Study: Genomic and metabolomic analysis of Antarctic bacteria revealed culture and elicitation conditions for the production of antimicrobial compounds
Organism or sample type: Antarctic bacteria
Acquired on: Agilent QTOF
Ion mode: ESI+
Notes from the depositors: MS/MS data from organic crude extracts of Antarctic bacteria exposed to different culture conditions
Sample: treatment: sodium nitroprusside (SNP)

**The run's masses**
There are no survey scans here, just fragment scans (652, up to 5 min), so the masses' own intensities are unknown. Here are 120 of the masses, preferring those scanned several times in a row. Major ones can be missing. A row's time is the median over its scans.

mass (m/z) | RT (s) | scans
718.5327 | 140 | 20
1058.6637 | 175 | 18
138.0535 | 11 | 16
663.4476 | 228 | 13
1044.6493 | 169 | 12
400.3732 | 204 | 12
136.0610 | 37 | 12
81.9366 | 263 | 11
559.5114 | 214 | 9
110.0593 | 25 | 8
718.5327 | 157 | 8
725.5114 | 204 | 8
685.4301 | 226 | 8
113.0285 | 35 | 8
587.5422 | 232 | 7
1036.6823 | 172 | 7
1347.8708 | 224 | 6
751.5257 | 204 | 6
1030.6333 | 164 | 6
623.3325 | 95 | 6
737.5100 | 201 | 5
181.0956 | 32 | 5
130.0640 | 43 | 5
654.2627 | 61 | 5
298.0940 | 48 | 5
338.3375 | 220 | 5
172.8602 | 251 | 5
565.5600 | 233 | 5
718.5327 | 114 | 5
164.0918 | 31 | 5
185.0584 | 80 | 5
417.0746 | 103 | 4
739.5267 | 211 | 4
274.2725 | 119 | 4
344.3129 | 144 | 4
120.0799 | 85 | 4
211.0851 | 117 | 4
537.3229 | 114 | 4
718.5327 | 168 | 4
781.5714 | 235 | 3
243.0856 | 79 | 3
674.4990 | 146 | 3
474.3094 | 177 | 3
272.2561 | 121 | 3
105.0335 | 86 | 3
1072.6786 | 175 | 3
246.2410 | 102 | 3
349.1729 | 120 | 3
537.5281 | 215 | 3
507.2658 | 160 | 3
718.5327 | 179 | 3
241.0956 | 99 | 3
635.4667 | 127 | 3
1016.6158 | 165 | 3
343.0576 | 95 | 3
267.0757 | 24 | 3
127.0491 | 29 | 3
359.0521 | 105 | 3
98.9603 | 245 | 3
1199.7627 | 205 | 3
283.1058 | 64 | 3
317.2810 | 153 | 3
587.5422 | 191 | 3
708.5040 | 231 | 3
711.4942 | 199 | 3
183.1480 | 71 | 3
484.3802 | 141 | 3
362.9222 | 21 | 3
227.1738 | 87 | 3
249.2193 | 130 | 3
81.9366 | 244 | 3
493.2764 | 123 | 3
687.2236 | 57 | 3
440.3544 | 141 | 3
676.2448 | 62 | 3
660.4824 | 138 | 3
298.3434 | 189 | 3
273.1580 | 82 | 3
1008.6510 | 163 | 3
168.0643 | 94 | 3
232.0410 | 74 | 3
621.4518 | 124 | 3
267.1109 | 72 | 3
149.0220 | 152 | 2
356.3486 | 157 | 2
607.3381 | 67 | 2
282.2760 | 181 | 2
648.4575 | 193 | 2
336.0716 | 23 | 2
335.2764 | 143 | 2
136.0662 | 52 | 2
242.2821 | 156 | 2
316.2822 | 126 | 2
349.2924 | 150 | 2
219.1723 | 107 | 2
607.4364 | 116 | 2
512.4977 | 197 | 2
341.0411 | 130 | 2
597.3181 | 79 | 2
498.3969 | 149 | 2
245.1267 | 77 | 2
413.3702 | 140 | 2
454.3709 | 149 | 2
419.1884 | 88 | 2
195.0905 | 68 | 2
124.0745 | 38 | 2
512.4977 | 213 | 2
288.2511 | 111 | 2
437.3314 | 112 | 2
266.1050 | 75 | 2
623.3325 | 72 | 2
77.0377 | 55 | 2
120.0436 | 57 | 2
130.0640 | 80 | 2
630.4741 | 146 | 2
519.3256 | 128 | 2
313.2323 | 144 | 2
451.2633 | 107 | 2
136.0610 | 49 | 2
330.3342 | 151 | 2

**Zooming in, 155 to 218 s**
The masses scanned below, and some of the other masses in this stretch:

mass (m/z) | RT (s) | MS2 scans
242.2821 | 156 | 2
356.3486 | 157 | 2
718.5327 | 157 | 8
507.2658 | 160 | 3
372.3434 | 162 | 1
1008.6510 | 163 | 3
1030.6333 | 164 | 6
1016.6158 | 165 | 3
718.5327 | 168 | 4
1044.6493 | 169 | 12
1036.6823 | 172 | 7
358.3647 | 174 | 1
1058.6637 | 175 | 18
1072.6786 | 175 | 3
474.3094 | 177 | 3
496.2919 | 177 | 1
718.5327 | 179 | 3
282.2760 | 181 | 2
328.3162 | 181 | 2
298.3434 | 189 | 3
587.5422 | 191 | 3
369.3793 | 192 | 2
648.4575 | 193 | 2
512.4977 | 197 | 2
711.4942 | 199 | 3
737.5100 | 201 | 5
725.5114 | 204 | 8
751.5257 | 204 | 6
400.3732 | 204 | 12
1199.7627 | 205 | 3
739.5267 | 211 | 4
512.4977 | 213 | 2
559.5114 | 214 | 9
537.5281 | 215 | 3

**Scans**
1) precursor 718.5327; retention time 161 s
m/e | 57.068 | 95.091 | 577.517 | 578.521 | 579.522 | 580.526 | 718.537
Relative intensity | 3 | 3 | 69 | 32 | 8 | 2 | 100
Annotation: Lipid: PE 34:1 (C39H76NO8P, [M+H]+).
Assigned peaks:
577.517 C37H69O4+ (loss of C2H8NO4P)
718.537 C39H77NO8P+ (precursor)

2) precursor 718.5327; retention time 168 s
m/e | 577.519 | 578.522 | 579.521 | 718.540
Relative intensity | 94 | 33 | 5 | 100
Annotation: [M+H]+ of PE 34:1, C39H76NO8P (rule-based lipid annotation). Only the total of carbons and double bonds is known.
Assigned peaks:
577.519 C37H69O4+ (loss of C2H8NO4P)
718.540 C39H77NO8P+ (precursor)

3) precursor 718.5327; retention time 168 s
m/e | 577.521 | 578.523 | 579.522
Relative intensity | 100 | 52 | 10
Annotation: Lipid: PE 34:1 (C39H76NO8P, [M+H]+). Sum composition; the individual chains are not resolved.
Assigned peaks:
577.521 C37H69O4+ (loss of C2H8NO4P)
578.523 C33H73NO4P+ (loss of C6H4O4)

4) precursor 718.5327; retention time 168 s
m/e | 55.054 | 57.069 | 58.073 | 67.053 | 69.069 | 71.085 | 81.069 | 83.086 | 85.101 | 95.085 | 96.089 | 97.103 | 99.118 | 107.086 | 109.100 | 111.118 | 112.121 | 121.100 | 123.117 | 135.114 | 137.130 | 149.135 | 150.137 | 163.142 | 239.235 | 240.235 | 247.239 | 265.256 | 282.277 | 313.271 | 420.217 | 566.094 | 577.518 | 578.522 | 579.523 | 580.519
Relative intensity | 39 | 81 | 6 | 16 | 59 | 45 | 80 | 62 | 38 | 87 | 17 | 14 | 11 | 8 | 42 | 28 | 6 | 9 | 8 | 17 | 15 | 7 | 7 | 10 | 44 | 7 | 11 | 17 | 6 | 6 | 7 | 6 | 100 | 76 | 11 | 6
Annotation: Fragments are those of a phosphatidylethanolamine. Mass fits PE 34:1, C39H76NO8P, as [M+H]+.
Assigned peaks:
55.054 C4H7+
57.069 C4H9+
67.053 C5H7+
69.069 C5H9+
71.085 C5H11+
81.069 C6H9+
83.086 C6H11+
85.101 C6H13+
95.085 C7H11+
99.118 C7H15+
107.086 C8H11+
109.100 C8H13+
111.118 C8H15+
121.100 C9H13+
123.117 C9H15+
137.130 C10H17+
239.235 C16H31O+
247.239 C18H31+
282.277 C18H36NO+
313.271 C19H37O3+
420.217 C19H35NO7P+
577.518 C37H69O4+ (loss of C2H8NO4P)
578.522 C33H73NO4P+ (loss of C6H4O4)

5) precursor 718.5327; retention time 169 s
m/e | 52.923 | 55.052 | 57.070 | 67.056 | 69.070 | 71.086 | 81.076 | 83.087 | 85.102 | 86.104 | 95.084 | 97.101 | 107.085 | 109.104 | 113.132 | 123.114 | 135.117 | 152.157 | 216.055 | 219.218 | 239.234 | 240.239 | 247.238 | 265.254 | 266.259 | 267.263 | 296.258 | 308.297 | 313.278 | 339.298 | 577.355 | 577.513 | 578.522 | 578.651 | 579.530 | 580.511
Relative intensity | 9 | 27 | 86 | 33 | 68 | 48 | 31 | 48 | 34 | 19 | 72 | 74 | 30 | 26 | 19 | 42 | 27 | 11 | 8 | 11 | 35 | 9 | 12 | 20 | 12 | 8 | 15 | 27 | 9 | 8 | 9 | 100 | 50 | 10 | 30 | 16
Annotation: [M+H]+ of PE 34:1, C39H76NO8P (rule-based lipid annotation). Only the total of carbons and double bonds is known.
Assigned peaks:
57.070 C4H9+
67.056 C5H7+
69.070 C5H9+
71.086 C5H11+
83.087 C6H11+
85.102 C6H13+
95.084 C7H11+
97.101 C7H13+
107.085 C8H11+
113.132 C8H17+
135.117 C10H15+
239.234 C16H31O+
265.254 C18H33O+
296.258 C18H34NO2+
578.522 C33H73NO4P+ (loss of C6H4O4)

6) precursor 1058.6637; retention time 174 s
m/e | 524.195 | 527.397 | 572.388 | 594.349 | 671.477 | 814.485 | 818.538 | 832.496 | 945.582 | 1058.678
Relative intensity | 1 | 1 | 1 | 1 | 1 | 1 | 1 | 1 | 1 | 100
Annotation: Surfactin C, CC(C)CCCCCCCCCC1CC(O)=NC(CCC(=O)O)C(O)=NC(CC(C)C)C(O)=NC(CC(C)C)C(O)=NC(C(C)C)C(O)=NC(CC(=O)O)C(O)=NC(CC(C)C)C(O)=NC(CC(C)C)C(=O)O1 or a close isomer (C53H93N7O13, [M+Na]+).
Candidates for C53H93N7O13 [M+Na]+, with the chance of each:
Surfactin C, CC(C)CCCCCCCCCC1CC(O)=NC(CCC(=O)O)C(O)=NC(CC(C)C)C(O)=NC(CC(C)C)C(O)=NC(C(C)C)C(O)=NC(CC(=O)O)C(O)=NC(CC(C)C)C(O)=NC(CC(C)C)C(=O)O1 (0.49)
CCC(C)CCCCCCCCC1CC(O)=NC(CCC(=O)O)C(O)=NC(CC(C)C)C(O)=NC(CC(C)C)C(O)=NC(C(C)C)C(O)=NC(CC(=O)O)C(O)=NC(CC(C)C)C(O)=NC(CC(C)C)C(=O)O1 (0.05)
not listed (0.46)

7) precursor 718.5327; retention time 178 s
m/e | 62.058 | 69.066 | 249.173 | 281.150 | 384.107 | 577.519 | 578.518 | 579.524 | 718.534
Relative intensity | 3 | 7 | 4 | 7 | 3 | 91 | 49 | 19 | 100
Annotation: Fragments are those of a phosphatidylethanolamine. Mass fits PE 34:1, C39H76NO8P, as [M+H]+.
Assigned peaks:
577.519 C37H69O4+ (loss of C2H8NO4P)
718.534 C39H77NO8P+ (precursor)

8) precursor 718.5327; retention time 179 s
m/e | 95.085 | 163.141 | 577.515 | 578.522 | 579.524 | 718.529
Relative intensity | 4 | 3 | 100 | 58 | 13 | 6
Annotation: phosphatidylethanolamine; PE 34:1; C39H76NO8P; [M+H]+.
Assigned peaks:
95.085 C7H11+
577.515 C37H69O4+ (loss of C2H8NO4P)
578.522 C33H73NO4P+ (loss of C6H4O4)
718.529 C39H77NO8P+ (precursor)

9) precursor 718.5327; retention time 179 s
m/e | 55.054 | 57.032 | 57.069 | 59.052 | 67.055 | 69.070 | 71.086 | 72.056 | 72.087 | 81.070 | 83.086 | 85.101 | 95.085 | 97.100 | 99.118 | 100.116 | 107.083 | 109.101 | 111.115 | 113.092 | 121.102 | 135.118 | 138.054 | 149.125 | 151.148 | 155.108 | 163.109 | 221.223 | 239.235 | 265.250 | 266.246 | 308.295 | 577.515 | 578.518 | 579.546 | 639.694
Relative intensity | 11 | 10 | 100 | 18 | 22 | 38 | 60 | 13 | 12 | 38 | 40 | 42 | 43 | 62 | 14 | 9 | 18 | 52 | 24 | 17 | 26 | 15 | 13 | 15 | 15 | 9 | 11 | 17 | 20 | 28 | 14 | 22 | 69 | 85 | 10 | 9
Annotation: [M+H]+ of PE 34:1, C39H76NO8P (rule-based lipid annotation).
Assigned peaks:
55.054 C4H7+
57.032 C3H5O+
57.069 C4H9+
67.055 C5H7+
69.070 C5H9+
71.086 C5H11+
81.070 C6H9+
83.086 C6H11+
85.101 C6H13+
95.085 C7H11+
97.100 C7H13+
99.118 C7H15+
109.101 C8H13+
111.115 C8H15+
121.102 C9H13+
135.118 C10H15+
138.054 C7H8NO2+
151.148 C11H19+
239.235 C16H31O+
265.250 C18H33O+
266.246 C17H32NO+
308.295 C20H38NO+
577.515 C37H69O4+ (loss of C2H8NO4P)

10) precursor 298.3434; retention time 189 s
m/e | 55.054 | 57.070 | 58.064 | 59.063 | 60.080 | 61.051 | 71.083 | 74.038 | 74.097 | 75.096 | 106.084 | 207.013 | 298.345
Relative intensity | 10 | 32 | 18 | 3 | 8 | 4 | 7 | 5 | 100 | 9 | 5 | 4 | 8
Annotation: Composition C20H44N+; not identified further.
Assigned peaks:
55.054 C4H7+
57.070 C4H9+
58.064 C3H8N+
60.080 C3H10N+
74.097 C4H12N+
298.345 C20H44N+ (precursor)

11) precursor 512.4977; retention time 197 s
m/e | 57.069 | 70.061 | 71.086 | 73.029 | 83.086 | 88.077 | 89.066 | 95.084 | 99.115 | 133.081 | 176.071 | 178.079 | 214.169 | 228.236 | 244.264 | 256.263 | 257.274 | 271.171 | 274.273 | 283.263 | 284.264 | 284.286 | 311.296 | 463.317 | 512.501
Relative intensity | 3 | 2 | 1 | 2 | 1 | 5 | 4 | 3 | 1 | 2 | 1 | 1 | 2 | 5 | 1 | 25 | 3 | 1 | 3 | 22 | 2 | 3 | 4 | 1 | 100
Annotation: Composition C32H66NO3+; not identified further.
Assigned peaks:
57.069 C4H9+
73.029 C3H5O2+
83.086 C6H11+
88.077 C4H10NO+
95.084 C7H11+
256.263 C16H34NO+
274.273 C16H36NO2+
283.263 C18H35O2+
311.296 C20H39O2+
512.501 C32H66NO3+ (precursor)

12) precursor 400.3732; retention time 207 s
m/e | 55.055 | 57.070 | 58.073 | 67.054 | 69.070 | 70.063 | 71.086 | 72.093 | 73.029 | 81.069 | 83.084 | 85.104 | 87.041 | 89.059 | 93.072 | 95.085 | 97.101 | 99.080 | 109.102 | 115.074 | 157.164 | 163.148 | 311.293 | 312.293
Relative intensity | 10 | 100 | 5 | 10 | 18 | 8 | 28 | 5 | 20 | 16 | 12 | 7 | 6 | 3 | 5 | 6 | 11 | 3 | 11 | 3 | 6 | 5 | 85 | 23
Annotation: Tentative composition C24H50NO3+. A better scan would help confirm this.
Candidates for C24H50NO3 [M]+, with the chance of each:
2-hydroxyethyl-dimethyl-(2-octadecanoyloxyethyl)azanium, CCCCCCCCCCCCCCCCCC(=O)OCC[N+](C)(C)CCO (0.34)
not listed (0.66)
Assigned peaks:
55.055 C4H7+
57.070 C4H9+
67.054 C5H7+
69.070 C5H9+
71.086 C5H11+
73.029 C3H5O2+
81.069 C6H9+
83.084 C6H11+
95.085 C7H11+
97.101 C7H13+
109.102 C8H13+
163.148 C12H19+
311.293 C20H39O2+ (loss of C4H11NO)

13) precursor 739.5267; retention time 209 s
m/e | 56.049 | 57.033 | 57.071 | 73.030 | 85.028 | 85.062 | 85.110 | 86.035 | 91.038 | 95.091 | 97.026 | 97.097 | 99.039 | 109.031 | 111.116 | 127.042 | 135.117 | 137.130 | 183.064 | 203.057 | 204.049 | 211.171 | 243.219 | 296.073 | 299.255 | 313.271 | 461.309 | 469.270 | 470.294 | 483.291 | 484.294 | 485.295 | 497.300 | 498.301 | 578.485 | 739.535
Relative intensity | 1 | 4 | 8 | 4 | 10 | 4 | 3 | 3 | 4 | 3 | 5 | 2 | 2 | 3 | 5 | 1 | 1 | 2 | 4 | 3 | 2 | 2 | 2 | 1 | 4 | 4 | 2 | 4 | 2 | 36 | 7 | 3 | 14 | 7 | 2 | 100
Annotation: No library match. Formula: undetermined. Fragments with one fitting formula: 111.116 C8H15+, 91.038 C3H7O3+, 85.028 C4H5O2+, 57.071 C4H9+, 57.033 C3H5O+.

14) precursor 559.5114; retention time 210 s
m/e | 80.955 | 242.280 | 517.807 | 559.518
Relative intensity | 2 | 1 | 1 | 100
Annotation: Composition C34H68N2NaO2+; not identified further. Another ion of the same compound would help confirm this.

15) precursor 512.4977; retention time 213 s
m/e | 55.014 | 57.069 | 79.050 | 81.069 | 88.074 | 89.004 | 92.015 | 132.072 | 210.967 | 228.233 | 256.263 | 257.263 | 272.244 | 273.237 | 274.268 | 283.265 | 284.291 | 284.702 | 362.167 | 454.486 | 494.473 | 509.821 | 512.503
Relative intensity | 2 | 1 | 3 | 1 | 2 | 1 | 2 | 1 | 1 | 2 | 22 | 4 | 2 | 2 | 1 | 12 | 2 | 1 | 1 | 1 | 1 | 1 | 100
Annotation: Tentative composition C32H66NO3+. A better scan would help confirm this.
Assigned peaks:
81.069 C6H9+
88.074 C4H10NO+
228.233 C14H30NO+
256.263 C16H34NO+
283.265 C18H35O2+
284.291 C18H38NO+
512.503 C32H66NO3+ (precursor)

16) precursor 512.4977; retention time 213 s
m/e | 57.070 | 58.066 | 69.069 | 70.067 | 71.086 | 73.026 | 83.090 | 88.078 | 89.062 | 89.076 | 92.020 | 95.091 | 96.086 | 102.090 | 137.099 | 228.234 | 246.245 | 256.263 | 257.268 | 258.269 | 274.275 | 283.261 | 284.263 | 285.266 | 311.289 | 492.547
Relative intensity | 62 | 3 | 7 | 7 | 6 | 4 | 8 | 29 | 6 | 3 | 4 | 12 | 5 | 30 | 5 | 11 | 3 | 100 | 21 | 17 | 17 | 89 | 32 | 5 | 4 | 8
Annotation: Composition C32H66NO3+; not identified further.
Assigned peaks:
57.070 C4H9+
69.069 C5H9+
71.086 C5H11+
256.263 C16H34NO+
274.275 C16H36NO2+
283.261 C18H35O2+

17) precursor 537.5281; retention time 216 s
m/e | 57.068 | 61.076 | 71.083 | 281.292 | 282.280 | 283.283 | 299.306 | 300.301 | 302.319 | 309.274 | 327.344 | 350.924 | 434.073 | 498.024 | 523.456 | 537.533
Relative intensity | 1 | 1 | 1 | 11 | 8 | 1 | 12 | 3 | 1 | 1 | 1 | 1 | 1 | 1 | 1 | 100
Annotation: Likely N-[2-(hexadecanoylamino)ethyl]hexadecanamide, CCCCCCCCCCCCCCCC(=O)NCCNC(=O)CCCCCCCCCCCCCCC or a close isomer (C34H68N2O2, [M+H]+).
Assigned peaks:
61.076 C2H9N2+
281.292 C18H37N2+
282.280 C18H36NO+
299.306 C18H39N2O+
537.533 C34H69N2O2+ (precursor)

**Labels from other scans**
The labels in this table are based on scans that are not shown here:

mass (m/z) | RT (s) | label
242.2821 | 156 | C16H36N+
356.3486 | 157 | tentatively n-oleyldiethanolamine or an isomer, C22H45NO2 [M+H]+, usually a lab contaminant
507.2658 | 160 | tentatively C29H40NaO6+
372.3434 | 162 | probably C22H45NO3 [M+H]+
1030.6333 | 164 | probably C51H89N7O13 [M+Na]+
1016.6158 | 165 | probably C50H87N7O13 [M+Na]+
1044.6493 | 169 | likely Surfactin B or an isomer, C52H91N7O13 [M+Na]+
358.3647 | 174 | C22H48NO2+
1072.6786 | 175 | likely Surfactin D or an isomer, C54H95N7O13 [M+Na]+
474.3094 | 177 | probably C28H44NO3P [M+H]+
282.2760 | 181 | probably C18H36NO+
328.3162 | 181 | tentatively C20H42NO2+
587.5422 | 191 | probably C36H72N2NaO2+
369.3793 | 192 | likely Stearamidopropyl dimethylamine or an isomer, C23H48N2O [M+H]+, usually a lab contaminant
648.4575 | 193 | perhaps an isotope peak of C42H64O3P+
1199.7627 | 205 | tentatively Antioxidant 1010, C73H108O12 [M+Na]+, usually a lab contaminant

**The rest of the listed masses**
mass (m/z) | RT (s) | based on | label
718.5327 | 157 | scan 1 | PE 34:1, C39H76NO8P [M+H]+
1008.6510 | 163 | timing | probably [M+H]+ of the molecule that gives 1030.6333 (C51H89N7O13)
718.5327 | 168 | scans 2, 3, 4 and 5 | PE 34:1, C39H76NO8P [M+H]+
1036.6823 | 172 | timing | probably [M+H]+ of the molecule that gives 1058.6637 (Surfactin C or an isomer)
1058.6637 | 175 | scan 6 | Surfactin C or an isomer, C53H93N7O13 [M+Na]+
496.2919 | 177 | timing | probably [M+Na]+ of the molecule that gives 474.3094 (C28H44NO3P)
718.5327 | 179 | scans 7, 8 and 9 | PE 34:1, C39H76NO8P [M+H]+
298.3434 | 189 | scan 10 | C20H44N+
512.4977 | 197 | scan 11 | C32H66NO3+
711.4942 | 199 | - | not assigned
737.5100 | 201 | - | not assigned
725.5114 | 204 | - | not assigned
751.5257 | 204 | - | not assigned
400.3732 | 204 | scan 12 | tentatively C24H50NO3+
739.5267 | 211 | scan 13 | not assigned
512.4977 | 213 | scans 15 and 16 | tentatively C32H66NO3+
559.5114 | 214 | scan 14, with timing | probably [M+Na]+ of the molecule that gives 537.5281 (likely N-[2-(hexadecanoylamino)ethyl]hexadecanamide or an isomer), usually a lab contaminant
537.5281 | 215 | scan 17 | likely N-[2-(hexadecanoylamino)ethyl]hexadecanamide or an isomer, C34H68N2O2 [M+H]+, usually a lab contaminant

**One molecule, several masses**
- At 164 s, 2 masses probably come from one molecule, C51H89N7O13: 1030.6333 [M+Na]+ and 1008.6510 [M+H]+.
- At 175 s, 2 masses probably come from one molecule, Surfactin C or an isomer (C53H93N7O13): 1058.6637 [M+Na]+ and 1036.6823 [M+H]+.
- At 177 s, 2 masses probably come from one molecule, C28H44NO3P: 474.3094 [M+H]+ and 496.2919 [M+Na]+.
- At 215 s, 2 masses probably come from one molecule, likely N-[2-(hexadecanoylamino)ethyl]hexadecanamide or an isomer (C34H68N2O2), usually a lab contaminant: 537.5281 [M+H]+ and 559.5114 [M+Na]+.